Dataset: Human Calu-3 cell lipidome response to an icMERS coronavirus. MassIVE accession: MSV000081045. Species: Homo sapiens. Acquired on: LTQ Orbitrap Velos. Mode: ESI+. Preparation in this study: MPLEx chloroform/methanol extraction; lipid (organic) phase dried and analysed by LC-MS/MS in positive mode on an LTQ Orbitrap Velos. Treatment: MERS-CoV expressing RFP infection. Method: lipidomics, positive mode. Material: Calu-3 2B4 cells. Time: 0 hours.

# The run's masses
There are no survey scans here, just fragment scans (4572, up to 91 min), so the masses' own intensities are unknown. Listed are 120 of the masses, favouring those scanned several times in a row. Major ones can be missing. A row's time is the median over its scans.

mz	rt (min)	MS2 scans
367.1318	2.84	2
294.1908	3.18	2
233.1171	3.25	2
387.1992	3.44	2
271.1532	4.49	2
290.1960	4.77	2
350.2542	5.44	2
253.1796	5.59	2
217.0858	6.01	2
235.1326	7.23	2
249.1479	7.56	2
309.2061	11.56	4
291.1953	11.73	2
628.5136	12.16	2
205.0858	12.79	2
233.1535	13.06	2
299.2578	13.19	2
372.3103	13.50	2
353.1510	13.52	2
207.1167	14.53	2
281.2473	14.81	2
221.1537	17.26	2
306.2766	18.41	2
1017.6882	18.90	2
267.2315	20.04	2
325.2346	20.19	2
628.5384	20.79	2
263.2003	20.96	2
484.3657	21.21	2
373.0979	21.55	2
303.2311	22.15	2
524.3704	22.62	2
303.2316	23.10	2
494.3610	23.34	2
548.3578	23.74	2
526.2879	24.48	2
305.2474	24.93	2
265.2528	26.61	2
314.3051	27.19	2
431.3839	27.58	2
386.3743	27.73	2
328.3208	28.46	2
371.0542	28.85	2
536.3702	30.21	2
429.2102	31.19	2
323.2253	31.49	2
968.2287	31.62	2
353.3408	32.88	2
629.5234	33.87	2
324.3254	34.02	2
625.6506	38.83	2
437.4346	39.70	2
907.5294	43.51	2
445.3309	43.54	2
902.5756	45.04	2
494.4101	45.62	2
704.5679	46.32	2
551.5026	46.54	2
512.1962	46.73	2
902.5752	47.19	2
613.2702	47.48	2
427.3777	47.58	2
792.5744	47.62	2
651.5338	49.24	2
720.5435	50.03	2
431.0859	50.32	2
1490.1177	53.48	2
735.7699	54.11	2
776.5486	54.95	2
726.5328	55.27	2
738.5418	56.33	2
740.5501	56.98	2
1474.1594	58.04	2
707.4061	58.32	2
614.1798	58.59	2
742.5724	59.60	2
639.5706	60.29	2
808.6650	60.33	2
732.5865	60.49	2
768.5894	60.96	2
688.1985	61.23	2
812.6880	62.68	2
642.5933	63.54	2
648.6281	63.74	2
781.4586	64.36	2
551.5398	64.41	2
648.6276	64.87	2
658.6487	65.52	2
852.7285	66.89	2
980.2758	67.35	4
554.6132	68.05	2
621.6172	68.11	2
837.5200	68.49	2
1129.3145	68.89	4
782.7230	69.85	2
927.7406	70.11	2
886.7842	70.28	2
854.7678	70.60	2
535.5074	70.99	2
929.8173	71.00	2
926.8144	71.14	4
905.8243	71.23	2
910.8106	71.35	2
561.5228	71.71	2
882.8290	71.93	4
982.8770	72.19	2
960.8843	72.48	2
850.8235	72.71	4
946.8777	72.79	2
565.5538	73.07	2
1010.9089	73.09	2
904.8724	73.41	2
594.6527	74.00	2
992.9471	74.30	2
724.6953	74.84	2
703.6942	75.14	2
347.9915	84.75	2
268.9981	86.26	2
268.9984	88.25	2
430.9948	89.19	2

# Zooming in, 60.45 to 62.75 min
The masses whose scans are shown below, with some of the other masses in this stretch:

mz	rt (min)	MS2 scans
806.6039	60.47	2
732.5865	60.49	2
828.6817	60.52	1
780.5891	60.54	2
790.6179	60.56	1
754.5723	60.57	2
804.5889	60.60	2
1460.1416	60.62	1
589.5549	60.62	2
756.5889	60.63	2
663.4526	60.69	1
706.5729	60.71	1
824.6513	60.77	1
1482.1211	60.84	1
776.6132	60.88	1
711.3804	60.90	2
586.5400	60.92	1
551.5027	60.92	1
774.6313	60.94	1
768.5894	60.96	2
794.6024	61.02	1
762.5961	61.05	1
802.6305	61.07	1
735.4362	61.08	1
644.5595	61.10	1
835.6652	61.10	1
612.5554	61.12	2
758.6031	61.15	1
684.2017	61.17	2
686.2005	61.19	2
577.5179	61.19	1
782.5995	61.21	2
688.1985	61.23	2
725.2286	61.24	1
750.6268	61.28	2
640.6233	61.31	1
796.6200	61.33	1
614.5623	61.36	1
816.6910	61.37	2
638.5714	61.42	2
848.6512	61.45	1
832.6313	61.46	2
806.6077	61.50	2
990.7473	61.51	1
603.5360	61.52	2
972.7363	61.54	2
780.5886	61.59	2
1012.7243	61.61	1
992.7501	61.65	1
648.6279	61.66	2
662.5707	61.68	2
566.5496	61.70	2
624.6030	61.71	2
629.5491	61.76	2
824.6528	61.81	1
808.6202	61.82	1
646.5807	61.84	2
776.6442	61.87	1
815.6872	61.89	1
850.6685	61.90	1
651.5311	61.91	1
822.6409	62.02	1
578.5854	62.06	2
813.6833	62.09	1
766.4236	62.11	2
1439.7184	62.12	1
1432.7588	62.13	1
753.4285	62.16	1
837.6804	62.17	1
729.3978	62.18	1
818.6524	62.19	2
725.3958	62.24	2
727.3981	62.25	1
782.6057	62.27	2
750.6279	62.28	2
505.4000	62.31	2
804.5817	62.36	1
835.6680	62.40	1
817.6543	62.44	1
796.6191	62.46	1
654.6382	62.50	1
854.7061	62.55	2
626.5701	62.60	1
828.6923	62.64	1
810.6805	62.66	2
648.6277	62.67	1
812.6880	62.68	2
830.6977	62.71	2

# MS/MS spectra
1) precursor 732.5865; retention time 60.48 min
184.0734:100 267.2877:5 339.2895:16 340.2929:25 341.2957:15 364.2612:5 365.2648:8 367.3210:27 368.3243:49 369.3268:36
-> Lipid: PC O-33:1 (C41H82NO7P, [M+H]+).
Fragment ions: 367.3210 C23H43O3+; 364.2612 C18H39NO4P+; 339.2895 C21H39O3+; 184.0734 C5H15NO4P+

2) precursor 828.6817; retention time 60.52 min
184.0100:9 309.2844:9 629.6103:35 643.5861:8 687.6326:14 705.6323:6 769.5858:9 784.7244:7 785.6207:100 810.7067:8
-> Tentative composition C48H92NO9+. The selected precursor is its M+2 isotope peak.

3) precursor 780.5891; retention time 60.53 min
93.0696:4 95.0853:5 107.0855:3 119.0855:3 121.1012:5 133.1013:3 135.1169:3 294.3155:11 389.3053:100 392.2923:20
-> The ion is C45H83NO7P+. (p = 1.00). Class: Glycerophospholipids.
Fragment ions: 392.2923 C20H43NO4P+; 389.3053 C25H41O3+; 294.3155 C20H40N+; 121.1012 C9H13+; 95.0853 C7H11+; 93.0696 C7H9+

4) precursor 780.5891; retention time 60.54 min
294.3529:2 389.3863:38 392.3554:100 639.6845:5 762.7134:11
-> Tentative composition C45H83NO7P+. (p = 0.73) Class: Glycerophospholipids.

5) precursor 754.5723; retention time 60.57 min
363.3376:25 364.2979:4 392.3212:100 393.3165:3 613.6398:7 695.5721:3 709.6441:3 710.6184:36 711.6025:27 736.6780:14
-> Tentative composition C43H81NO7P+. (p = 0.71).
Fragment ions: 364.2979 C19H43NO3P+

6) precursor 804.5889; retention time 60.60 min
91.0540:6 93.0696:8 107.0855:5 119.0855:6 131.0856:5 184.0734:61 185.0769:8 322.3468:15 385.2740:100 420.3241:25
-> The ion is C47H83NO7P+. (p = 1.00). Class: Glycerophospholipids.
Fragment ions: 385.2740 C25H37O3+; 322.3468 C22H44N+; 184.0734 C5H15NO4P+; 131.0856 C10H11+; 119.0855 C9H11+; 107.0855 C8H11+; 93.0696 C7H9+; 91.0540 C7H7+

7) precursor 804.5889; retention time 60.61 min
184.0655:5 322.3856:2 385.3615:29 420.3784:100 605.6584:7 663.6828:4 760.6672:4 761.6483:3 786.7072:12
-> The ion is C47H83NO7P+. This scan alone may not settle the call.

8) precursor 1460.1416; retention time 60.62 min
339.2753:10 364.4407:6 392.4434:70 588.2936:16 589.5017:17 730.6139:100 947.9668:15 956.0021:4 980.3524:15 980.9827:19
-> The ion is C82H161N2O14P2+. This ion alone may not settle the call. Much of the strong signal is not assigned to this ion.

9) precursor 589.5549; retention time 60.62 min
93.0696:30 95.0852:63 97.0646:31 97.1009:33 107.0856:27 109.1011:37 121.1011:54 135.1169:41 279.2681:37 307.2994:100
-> The ion is C39H73O3+. (p = 0.99).
Fragment ions: 307.2994 C21H39O+; 279.2681 C19H35O+; 135.1169 C10H15+; 121.1011 C9H13+; 109.1011 C8H13+; 107.0856 C8H11+; 97.1009 C7H13+; 97.0646 C6H9O+; 95.0852 C7H11+; 93.0696 C7H9+

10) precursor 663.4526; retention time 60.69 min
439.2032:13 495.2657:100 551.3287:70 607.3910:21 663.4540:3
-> Likely Tris(2,4-di-tert-butylphenyl)phosphate, CC(C)(C)c1ccc(OP(=O)(Oc2ccc(C(C)(C)C)cc2C(C)(C)C)Oc2ccc(C(C)(C)C)cc2C(C)(C)C)c(C(C)(C)C)c1 or a close isomer (C42H63O4P, [M+H]+). (p = 0.75). Class: Organic phosphoric acids and derivatives.
Fragment ions: 663.4540 C42H64O4P+ precursor; 607.3910 C38H56O4P+ (C4H8 lost); 551.3287 C34H48O4P+; 495.2657 C30H40O4P+; 439.2032 C26H32O4P+
Ranked candidates for C42H63O4P [M+H]+: Tris(2,4-di-tert-butylphenyl)phosphate, CC(C)(C)c1ccc(OP(=O)(Oc2ccc(C(C)(C)C)cc2C(C)(C)C)Oc2ccc(C(C)(C)C)cc2C(C)(C)C)c(C(C)(C)C)c1: 0.40; tris(3,5-ditert-butylphenyl) phosphate, CC(C)(C)c1cc(OP(=O)(Oc2cc(C(C)(C)C)cc(C(C)(C)C)c2)Oc2cc(C(C)(C)C)cc(C(C)(C)C)c2)cc(C(C)(C)C)c1: 0.04; none of these: 0.56

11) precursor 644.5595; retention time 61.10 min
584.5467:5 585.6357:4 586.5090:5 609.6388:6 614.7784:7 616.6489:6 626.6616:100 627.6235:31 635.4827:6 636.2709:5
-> Reads as inorganic or metal-containing ion. (p = 0.65)

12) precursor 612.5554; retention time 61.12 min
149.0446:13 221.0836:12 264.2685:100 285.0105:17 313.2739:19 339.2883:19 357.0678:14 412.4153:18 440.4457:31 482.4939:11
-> The ion is C37H74NO5+. (p = 1.00). Class: Glycerolipids.
Fragment ions: 482.4939 C31H64NO2+; 440.4457 C28H58NO2+; 412.4153 C26H54NO2+; 339.2883 C21H39O3+; 313.2739 C19H37O3+; 264.2685 C18H34N+; 149.0446 C5H9O5+

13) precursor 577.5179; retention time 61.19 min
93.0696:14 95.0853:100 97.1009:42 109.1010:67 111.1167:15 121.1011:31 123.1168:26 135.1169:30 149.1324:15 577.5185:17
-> The ion is C37H69O4+. (p = 1.00). Class: Glycerolipids.
Fragment ions: 577.5185 C37H69O4+ precursor; 149.1324 C11H17+; 135.1169 C10H15+; 123.1168 C9H15+; 121.1011 C9H13+; 111.1167 C8H15+; 109.1010 C8H13+; 97.1009 C7H13+; 95.0853 C7H11+; 93.0696 C7H9+

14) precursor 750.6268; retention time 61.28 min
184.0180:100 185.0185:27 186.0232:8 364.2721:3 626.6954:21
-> Tentative composition C42H87NO7P+. The selected precursor is its M+2 isotope peak.

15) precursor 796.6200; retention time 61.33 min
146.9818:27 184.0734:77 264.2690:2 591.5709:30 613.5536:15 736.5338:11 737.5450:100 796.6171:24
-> Tentative composition C44H88NNaO7P+. (p = 0.80).
Fragment ions: 796.6171 C44H88NNaO7P+ precursor; 737.5450 C41H79NaO7P+ (C3H9N lost); 146.9818 C2H5NaO4P+

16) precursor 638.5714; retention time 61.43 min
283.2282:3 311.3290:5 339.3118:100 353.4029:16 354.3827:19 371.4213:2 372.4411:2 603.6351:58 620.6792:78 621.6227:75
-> The ion is C39H76NO5+. This scan alone may not settle the call. Much of the strong signal is not assigned to this ion.

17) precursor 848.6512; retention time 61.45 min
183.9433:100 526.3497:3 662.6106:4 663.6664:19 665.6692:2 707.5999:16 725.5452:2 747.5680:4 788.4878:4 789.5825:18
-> Tentative composition C48H92NNaO7P+. This ion alone may not settle the call. Much of the strong signal is not assigned to this ion.

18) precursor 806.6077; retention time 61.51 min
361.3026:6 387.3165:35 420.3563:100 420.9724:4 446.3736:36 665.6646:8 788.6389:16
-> The ion is C47H85NO7P+. This scan alone may not settle the call.

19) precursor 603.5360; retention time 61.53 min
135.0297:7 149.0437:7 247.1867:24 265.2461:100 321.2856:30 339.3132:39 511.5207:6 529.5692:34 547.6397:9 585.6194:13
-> The ion is C39H71O4+. This scan alone may not settle the call.

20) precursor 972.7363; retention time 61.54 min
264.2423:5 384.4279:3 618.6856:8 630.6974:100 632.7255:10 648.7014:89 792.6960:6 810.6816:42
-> The ion is C54H102NO13+. (p = 0.98). Class: Sphingolipids. This scan alone may not settle the call.
Fragment ions: 810.6816 C48H92NO8+; 648.7014 C44H90NO+

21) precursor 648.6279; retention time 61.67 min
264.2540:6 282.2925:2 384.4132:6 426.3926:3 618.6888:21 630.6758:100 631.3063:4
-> The ion is C42H82NO3+. This scan alone may not settle the call. Much of the strong signal is not assigned to this ion.

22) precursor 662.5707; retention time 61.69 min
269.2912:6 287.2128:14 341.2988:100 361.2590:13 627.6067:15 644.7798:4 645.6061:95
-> Tentative composition C41H76NO5+. Much of the strong signal is not assigned to this ion.

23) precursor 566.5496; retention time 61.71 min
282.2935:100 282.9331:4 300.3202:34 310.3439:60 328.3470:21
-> The ion is C36H72NO3+. This scan alone may not settle the call.

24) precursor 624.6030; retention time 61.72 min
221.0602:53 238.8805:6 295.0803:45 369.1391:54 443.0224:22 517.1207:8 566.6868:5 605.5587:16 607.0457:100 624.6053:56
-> Reads as siloxane background ion. This scan alone may not settle the call. (p = 0.93)

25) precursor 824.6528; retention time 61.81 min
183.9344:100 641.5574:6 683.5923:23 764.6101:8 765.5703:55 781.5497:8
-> Tentative composition C48H91NO7P+. This scan alone may not settle the call. Much of the strong signal is not assigned to this ion.

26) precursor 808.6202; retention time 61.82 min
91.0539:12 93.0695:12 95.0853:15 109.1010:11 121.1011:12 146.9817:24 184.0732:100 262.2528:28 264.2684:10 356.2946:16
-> C47H87NO7P+; most likely C47H86NO7P as [M+H]+. No structure assigned. (p = 0.81). Class: Glycerophospholipids.
Fragment ions: 356.2946 C24H38NO+; 264.2684 C18H34N+; 262.2528 C18H32N+; 184.0732 C5H15NO4P+; 121.1011 C9H13+; 109.1010 C8H13+; 95.0853 C7H11+; 93.0695 C7H9+; 91.0539 C7H7+

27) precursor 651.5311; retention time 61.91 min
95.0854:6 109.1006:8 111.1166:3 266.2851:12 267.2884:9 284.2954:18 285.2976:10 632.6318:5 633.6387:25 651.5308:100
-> Tentative composition C41H72NaO4+. This ion alone may not settle the call.

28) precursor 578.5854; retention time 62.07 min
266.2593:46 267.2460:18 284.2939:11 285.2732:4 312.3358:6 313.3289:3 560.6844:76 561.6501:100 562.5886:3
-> The ion is C38H76NO2+. This scan alone may not settle the call. Much of the strong signal is not assigned to this ion.

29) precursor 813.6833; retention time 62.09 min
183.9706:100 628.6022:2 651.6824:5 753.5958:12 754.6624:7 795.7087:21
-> Tentative composition C47H94N2O6P+. This scan alone may not settle the call. Much of the strong signal is not assigned to this ion.

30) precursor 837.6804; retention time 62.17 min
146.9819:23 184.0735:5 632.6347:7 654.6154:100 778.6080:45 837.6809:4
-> Probably SM 42:1;O2, C47H95N2O6P, as [M+Na]+. (p = 0.83).
Fragment ions: 837.6809 C47H95N2NaO6P+ precursor; 778.6080 C44H86NNaO6P+ (C3H9N lost); 632.6347 C42H82NO2+; 146.9819 C2H5NaO4P+

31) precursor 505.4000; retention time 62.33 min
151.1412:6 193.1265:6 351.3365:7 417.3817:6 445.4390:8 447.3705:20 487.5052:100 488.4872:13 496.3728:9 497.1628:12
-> Tentative composition C30H53N2O4+. This scan alone may not settle the call.

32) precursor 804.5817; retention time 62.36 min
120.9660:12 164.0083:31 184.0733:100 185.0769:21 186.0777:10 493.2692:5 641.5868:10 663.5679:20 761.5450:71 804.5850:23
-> Tentative composition C45H84NNaO7P+. (p = 0.74). Class: Glycerophospholipids.
Fragment ions: 804.5850 C45H84NNaO7P+ precursor; 761.5450 C43H79NaO7P+ (C2H5N lost); 663.5679 C43H76NaO3+; 641.5868 C43H77O3+; 493.2692 C25H43NaO6P+; 164.0083 C2H8NNaO4P+

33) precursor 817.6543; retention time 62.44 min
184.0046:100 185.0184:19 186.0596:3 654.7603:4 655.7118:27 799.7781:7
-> Tentative composition C47H91N2NaO5P+. This ion alone may not settle the call. (p = 0.79)

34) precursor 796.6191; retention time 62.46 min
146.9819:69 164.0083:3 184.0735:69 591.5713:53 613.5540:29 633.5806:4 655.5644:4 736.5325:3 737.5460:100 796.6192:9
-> Tentative composition C44H88NNaO7P+. (p = 0.80).
Fragment ions: 796.6192 C44H88NNaO7P+ precursor; 737.5460 C41H79NaO7P+ (C3H9N lost); 591.5713 C39H75O3+; 146.9819 C2H5NaO4P+

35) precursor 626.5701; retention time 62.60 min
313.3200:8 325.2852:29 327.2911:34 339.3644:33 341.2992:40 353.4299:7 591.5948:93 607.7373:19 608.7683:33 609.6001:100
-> Tentative composition C38H76NO5+.

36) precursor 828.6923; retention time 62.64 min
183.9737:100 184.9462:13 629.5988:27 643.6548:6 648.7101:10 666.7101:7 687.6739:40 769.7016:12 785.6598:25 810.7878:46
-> Tentative composition C48H94NO9+. This scan alone may not settle the call.

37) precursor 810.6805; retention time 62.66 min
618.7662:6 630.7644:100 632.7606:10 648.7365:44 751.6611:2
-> The ion is C48H92NO8+. This scan alone may not settle the call. Much of the strong signal is not assigned to this ion.

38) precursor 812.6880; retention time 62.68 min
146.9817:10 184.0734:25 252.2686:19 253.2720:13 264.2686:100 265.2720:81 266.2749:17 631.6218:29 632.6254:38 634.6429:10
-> Probably HexCer 42:2;O2, C48H91NO8, as [M+H]+. The selected precursor is its M+2 isotope peak. (p = 0.90)

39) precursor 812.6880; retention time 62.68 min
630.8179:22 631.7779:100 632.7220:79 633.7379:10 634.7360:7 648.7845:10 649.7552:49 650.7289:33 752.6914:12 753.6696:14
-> The ion is C48H92NO8+. The selected precursor is its M+2 isotope peak.

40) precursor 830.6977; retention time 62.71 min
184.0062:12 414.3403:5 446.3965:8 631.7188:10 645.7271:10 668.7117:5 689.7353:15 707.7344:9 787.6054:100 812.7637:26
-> The ion is C48H97NO7P+. This scan alone may not settle the call. Much of the strong signal is not assigned to this ion.

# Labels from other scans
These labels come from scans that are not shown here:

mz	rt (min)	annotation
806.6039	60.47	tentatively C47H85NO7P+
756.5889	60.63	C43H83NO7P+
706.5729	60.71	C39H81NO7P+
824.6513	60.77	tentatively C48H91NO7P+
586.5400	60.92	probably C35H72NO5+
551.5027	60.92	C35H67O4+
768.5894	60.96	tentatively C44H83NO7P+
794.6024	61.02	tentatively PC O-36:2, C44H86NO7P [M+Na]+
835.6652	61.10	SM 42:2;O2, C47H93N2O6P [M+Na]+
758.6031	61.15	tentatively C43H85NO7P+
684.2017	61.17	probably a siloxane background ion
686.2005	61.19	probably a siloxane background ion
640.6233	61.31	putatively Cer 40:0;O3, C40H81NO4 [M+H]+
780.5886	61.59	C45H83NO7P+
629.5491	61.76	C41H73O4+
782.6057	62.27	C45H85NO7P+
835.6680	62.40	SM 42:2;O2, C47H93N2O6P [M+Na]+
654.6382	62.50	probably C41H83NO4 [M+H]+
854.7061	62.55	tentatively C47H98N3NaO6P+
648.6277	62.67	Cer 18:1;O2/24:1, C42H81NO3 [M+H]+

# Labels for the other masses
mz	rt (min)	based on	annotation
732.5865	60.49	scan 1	PC O-33:1, C41H82NO7P [M+H]+
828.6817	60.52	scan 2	perhaps an isotope peak of C48H92NO9+
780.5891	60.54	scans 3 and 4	C45H83NO7P+
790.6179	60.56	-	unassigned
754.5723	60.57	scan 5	tentatively C43H81NO7P+
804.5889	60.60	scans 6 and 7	C47H83NO7P+
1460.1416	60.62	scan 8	probably C82H161N2O14P2+ (the spectrum may be mixed)
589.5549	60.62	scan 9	C39H73O3+
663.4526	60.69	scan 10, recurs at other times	likely Tris(2,4-di-tert-butylphenyl)phosphate or an isomer, C42H63O4P [M+H]+, usually a lab contaminant (perhaps background, or a peak's tail)
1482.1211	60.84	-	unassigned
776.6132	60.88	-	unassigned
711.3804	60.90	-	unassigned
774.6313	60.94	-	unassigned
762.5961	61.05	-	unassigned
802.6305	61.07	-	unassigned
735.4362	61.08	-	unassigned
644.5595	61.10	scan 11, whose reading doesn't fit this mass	unassigned
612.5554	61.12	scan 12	C37H74NO5+
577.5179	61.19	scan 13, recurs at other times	C37H69O4+ (perhaps background, or a peak's tail)
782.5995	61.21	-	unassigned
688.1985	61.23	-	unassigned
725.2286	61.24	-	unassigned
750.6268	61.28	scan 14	perhaps an isotope peak of C42H87NO7P+
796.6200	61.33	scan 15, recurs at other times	tentatively C44H88NNaO7P+ (perhaps background, or a peak's tail)
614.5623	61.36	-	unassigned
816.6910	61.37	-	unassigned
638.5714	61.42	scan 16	probably C39H76NO5+ (the spectrum may be mixed)
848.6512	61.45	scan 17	tentatively C48H92NNaO7P+ (the spectrum may be mixed)
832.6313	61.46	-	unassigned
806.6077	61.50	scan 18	probably C47H85NO7P+
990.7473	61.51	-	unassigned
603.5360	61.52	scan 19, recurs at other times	probably C39H71O4+ (perhaps background, or a peak's tail)
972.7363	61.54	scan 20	probably C54H102NO13+
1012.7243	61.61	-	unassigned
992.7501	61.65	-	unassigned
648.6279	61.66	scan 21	probably C42H82NO3+ (the spectrum may be mixed)
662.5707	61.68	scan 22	tentatively C41H76NO5+ (the spectrum may be mixed)
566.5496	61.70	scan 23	probably C36H72NO3+
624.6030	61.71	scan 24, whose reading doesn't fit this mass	unassigned
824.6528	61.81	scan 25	tentatively C48H91NO7P+ (the spectrum may be mixed)
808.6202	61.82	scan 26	probably C47H86NO7P [M+H]+
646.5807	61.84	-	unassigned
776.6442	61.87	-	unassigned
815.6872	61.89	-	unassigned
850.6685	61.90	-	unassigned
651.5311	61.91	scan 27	tentatively C41H72NaO4+
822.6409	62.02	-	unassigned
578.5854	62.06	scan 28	probably C38H76NO2+ (the spectrum may be mixed)
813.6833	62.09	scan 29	tentatively C47H94N2O6P+ (the spectrum may be mixed)
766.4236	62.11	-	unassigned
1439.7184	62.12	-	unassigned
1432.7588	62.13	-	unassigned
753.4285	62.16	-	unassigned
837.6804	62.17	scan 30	likely SM 42:1;O2, C47H95N2O6P [M+Na]+
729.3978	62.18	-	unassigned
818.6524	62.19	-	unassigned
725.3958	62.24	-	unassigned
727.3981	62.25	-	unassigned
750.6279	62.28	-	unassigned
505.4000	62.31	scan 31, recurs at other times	tentatively C30H53N2O4+ (perhaps background, or a peak's tail)
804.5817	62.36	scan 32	tentatively C45H84NNaO7P+
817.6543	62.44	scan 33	tentatively C47H91N2NaO5P+
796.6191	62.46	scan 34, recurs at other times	tentatively C44H88NNaO7P+ (perhaps background, or a peak's tail)
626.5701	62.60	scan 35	tentatively C38H76NO5+
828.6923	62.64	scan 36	tentatively C48H94NO9+
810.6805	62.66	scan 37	probably C48H92NO8+ (the spectrum may be mixed)
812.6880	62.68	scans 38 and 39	perhaps an isotope peak of C48H92NO8+
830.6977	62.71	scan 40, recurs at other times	probably C48H97NO7P+ (the spectrum may be mixed) (perhaps background, or a peak's tail)